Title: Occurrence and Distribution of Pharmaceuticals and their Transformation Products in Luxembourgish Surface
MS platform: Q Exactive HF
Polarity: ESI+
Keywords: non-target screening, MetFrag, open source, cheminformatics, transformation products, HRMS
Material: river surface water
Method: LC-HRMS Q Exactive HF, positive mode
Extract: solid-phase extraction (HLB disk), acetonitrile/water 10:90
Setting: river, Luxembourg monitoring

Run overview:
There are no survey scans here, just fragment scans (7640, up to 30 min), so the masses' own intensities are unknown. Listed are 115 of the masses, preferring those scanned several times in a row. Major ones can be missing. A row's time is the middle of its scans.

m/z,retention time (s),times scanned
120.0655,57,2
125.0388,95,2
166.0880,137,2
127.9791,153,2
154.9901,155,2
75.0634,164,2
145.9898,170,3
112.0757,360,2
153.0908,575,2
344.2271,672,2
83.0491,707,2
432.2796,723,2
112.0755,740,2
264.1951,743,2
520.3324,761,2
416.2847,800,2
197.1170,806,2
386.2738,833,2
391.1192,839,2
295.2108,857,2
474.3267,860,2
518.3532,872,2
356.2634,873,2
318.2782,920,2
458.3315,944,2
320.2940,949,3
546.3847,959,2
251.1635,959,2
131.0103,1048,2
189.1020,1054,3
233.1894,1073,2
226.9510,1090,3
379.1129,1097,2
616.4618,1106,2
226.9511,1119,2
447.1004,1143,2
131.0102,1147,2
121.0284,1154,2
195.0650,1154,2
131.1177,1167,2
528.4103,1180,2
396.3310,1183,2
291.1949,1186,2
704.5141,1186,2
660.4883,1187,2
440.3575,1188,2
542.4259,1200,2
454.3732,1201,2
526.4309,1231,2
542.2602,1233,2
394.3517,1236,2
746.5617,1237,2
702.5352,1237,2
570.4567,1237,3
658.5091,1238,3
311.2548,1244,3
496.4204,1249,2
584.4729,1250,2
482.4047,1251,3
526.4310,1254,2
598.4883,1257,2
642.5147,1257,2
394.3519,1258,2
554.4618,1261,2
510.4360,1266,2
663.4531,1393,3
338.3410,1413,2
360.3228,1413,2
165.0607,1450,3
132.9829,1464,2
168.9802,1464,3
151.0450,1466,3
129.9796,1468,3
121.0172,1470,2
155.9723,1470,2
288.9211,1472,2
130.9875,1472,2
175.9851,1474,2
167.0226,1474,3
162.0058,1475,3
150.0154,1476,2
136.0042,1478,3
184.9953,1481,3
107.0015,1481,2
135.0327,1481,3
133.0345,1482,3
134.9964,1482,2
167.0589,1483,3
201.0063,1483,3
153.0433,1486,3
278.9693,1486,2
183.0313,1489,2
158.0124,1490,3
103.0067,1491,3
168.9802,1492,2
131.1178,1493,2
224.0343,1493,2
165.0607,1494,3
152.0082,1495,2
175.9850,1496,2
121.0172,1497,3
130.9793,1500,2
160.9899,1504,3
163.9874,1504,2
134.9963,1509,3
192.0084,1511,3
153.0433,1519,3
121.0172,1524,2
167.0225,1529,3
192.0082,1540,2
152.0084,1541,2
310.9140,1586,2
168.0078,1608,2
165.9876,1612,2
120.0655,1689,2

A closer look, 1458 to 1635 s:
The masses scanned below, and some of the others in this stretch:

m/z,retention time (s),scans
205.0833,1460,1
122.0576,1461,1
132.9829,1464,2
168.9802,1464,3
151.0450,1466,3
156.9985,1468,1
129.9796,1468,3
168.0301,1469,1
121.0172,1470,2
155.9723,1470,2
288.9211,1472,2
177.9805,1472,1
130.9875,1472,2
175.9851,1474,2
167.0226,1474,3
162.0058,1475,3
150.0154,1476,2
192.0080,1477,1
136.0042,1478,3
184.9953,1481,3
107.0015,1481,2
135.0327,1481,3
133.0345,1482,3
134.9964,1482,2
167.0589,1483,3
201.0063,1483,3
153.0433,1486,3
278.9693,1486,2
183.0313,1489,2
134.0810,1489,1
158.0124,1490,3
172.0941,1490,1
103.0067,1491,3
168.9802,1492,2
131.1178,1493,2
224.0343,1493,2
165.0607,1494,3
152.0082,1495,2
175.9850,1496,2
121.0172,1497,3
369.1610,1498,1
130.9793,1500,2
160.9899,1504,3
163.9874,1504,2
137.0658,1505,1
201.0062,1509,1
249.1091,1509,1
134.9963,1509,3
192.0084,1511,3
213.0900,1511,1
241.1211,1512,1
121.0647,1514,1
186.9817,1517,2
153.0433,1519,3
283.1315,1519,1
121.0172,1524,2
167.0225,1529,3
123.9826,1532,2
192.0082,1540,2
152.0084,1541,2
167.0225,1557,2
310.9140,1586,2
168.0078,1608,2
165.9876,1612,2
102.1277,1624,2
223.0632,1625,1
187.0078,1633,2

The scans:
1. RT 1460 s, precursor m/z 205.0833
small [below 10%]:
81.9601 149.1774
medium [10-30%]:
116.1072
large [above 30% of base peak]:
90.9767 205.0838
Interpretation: Ion formula probably C10H14NaO3+. Much of the strong signal is not assigned to this ion.

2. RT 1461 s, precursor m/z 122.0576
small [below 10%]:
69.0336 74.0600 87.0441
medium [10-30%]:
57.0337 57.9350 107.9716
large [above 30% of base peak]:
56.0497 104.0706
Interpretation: Ion formula probably C7H8NO+.

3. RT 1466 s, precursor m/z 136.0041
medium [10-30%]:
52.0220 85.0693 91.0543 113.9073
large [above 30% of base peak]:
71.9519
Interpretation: Reads as inorganic or metal-containing ion. A better scan would help confirm this.

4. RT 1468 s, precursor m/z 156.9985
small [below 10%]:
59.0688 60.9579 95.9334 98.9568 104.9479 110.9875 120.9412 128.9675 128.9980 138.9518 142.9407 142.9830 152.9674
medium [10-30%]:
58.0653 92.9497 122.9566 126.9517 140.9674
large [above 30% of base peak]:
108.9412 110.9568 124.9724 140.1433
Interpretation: Neutral losses: CH4O to 124.9724, C2H6O to 110.9568. No confident formula. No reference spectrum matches.

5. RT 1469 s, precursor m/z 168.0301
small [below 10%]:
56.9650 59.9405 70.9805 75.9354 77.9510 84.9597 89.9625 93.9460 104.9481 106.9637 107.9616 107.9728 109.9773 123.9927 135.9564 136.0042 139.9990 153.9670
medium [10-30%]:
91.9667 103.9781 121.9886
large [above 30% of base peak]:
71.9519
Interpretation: Reads as inorganic or metal-containing ion.

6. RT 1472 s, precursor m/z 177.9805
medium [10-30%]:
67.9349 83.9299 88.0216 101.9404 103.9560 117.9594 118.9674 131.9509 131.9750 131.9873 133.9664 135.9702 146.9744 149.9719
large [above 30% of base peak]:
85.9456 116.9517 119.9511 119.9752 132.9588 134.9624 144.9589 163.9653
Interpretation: Reads as inorganic or metal-containing ion.

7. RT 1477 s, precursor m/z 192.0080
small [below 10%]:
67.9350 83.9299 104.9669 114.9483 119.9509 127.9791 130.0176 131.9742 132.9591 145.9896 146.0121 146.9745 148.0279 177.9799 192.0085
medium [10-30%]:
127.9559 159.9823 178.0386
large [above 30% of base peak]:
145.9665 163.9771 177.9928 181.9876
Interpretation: Reads as inorganic or metal-containing ion.

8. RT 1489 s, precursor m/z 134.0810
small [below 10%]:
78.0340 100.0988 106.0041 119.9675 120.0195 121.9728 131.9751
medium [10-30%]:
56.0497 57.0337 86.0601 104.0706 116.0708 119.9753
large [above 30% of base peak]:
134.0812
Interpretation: Neutral losses: H2O to 116.0708, CH2O to 104.0706. Candidate ion formulas, none certain: C5H12NO3+, score 0.92. Top candidate: [M+H]+ of C5H11NO3. If C5H12NO3+: peaks explained: 116.0708 C5H10NO2+, 104.0706 C4H10NO2+, 86.0601 C4H8NO+, 57.0337 C3H5O+, 56.0497 C3H6N+. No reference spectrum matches.

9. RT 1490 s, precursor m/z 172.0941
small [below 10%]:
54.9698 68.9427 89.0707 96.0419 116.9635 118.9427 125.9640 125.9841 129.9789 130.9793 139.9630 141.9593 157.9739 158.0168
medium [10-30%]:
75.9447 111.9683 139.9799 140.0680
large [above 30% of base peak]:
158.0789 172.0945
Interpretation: Ion formula probably C6H15NNaO3+. Another ion of the same compound would help confirm this.

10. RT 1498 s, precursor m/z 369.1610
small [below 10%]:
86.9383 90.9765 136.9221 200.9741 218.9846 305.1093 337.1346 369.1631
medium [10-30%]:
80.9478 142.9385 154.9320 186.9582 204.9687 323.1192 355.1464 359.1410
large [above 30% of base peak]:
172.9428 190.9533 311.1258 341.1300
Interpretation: Neutral losses: C2H4 to 341.1300, C2H6O to 323.1192. No confident formula. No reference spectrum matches.

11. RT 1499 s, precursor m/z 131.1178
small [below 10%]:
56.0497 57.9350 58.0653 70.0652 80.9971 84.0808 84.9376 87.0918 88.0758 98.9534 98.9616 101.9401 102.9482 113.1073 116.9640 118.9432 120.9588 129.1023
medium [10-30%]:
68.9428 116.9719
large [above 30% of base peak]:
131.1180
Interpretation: Composition C6H15N2O+; not identified further.

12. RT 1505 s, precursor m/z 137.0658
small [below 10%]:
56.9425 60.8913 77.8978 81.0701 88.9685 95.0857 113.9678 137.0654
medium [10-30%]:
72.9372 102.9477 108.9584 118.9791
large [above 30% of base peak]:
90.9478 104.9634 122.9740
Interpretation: Reads as inorganic or metal-containing ion.

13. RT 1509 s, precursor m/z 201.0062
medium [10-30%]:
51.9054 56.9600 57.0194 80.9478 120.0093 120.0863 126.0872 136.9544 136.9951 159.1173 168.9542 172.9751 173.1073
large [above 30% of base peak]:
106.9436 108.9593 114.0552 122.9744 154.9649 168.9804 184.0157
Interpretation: Reads as inorganic or metal-containing ion.

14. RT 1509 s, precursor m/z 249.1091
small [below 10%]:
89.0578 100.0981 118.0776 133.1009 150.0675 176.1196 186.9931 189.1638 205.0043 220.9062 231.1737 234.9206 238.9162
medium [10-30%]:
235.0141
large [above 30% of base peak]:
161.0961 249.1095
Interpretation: Tentatively 2-[2-(2-phenoxyethoxy)ethoxy]ethanol, OCCOCCOCCOc1ccccc1 (C12H18O4, [M+Na]+). Another ion of the same compound would help confirm this.
Peak assignments: 133.1009 C10H13+ (loss of C2H5NaO4); 150.0675 C9H10O2+•; 161.0961 C11H13O+; 249.1095 C12H18NaO4+ precursor

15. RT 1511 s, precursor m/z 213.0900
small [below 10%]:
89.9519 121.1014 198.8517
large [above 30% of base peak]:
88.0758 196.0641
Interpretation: Ion formula probably C9H14ClN4+.
Peak assignments: 196.0641 C9H11ClN3+ (loss of NH3)

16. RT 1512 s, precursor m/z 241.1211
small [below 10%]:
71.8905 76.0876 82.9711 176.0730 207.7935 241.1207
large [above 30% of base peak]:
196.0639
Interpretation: Neutral losses: C2H7N to 196.0639. Candidate ion formulas, none certain: C11H18ClN4+, score 0.16. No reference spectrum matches.

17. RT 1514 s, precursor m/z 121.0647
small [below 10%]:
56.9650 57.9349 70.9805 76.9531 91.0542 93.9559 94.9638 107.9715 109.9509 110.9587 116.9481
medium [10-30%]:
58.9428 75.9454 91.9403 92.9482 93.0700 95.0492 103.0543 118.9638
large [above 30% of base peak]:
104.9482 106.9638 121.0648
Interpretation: Ion formula probably C8H9O+. Much of the strong signal is not assigned to this ion.

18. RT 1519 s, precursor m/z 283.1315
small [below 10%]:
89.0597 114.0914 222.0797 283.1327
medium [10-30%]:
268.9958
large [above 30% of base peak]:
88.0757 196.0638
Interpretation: Fragments with one fitting formula: 88.0757 C4H10NO+. Candidate ion formulas, none certain: C10H23N2O5S+, score 0.36. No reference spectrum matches.

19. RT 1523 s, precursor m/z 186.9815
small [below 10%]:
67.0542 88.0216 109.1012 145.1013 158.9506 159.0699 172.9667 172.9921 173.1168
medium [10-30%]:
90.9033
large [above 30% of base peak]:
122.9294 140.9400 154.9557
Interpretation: Reads as inorganic or metal-containing ion.

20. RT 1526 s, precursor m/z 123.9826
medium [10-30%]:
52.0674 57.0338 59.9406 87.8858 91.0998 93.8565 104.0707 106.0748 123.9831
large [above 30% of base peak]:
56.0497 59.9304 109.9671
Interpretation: Reads as inorganic or metal-containing ion. A better scan would help confirm this.

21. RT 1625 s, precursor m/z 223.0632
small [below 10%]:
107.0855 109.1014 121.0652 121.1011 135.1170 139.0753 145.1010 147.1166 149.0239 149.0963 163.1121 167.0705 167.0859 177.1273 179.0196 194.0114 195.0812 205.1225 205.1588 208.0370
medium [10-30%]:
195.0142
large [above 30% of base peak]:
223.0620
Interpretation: Fragments with one fitting formula: 107.0855 C8H11+. No confident formula. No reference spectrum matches.

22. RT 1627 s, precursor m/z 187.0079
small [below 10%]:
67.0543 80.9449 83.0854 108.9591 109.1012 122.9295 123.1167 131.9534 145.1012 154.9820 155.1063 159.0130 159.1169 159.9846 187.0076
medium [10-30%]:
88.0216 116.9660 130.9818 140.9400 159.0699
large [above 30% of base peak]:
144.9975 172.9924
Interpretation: Neutral losses: C2H2O to 144.9975. No confident formula. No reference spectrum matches.

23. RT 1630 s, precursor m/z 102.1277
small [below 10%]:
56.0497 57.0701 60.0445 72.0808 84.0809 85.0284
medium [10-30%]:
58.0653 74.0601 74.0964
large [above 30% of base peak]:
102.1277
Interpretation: Ion C6H16N+, likely [M+H]+ of C6H15N; structure open.
Peak assignments: 57.0701 C4H9+ (loss of C2H7N); 58.0653 C3H8N+ (loss of C3H8); 72.0808 C4H10N+ (loss of C2H6); 74.0964 C4H12N+ (loss of C2H4); 102.1277 C6H16N+ precursor
Candidates for C6H15N [M+H]+, with the chance of each: Triethylamine, CCN(CC)CC, p=0.44; none of these, p=0.56

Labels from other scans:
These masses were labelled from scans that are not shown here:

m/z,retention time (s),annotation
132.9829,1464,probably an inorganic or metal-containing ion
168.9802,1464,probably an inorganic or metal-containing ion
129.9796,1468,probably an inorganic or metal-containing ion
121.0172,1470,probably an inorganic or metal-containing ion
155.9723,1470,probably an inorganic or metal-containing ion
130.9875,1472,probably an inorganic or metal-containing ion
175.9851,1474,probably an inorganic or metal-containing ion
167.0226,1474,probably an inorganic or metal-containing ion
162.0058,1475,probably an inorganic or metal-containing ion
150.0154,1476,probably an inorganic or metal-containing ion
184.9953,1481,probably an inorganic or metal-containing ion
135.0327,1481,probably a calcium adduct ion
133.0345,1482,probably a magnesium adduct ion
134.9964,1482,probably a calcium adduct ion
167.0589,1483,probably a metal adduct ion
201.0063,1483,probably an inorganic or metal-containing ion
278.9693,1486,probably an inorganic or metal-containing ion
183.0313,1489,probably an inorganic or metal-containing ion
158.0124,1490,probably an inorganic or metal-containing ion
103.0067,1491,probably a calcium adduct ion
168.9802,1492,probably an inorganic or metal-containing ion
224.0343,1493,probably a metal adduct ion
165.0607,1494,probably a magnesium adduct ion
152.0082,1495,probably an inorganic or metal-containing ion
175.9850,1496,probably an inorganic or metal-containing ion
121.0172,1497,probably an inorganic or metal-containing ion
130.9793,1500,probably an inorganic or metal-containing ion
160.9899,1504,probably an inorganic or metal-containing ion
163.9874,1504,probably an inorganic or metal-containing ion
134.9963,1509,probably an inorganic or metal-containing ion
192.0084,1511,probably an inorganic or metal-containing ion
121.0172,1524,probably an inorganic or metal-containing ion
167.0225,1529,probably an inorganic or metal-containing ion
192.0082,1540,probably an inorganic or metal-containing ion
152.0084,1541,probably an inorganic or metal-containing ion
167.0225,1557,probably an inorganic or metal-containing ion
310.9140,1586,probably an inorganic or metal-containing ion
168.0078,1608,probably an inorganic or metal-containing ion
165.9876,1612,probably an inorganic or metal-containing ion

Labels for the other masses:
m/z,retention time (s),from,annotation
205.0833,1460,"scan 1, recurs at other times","tentatively C10H14NaO3+ (the spectrum may be mixed) (perhaps background, or a peak's tail)"
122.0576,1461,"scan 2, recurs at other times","tentatively C7H8NO+ (perhaps background, or a peak's tail)"
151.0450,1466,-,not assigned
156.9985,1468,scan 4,not assigned
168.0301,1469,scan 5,probably an inorganic or metal-containing ion
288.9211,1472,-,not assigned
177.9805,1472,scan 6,probably an inorganic or metal-containing ion
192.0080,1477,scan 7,probably an inorganic or metal-containing ion
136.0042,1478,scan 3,probably an inorganic or metal-containing ion
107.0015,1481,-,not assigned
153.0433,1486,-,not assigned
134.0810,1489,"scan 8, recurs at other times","not assigned (perhaps background, or a peak's tail)"
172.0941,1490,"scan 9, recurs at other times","tentatively C6H15NNaO3+ (perhaps background, or a peak's tail)"
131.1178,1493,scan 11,probably C6H15N2O+
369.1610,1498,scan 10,not assigned
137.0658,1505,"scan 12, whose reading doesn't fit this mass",not assigned
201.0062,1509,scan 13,probably an inorganic or metal-containing ion
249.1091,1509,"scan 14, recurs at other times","tentatively 2-[2-(2-phenoxyethoxy)ethoxy]ethanol, C12H18O4 [M+Na]+, usually a lab contaminant (perhaps background, or a peak's tail)"
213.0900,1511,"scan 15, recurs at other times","tentatively C9H14ClN4+ (perhaps background, or a peak's tail)"
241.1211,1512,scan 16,not assigned
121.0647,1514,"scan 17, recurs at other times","tentatively C8H9O+ (the spectrum may be mixed) (perhaps background, or a peak's tail)"
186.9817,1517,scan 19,probably an inorganic or metal-containing ion
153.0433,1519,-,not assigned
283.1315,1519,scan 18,not assigned
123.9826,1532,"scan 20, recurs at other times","probably an inorganic or metal-containing ion (perhaps background, or a peak's tail)"
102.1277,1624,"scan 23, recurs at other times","probably C6H15N [M+H]+ (perhaps background, or a peak's tail)"
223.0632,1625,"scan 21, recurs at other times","not assigned (perhaps background, or a peak's tail)"
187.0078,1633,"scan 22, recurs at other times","not assigned (perhaps background, or a peak's tail)"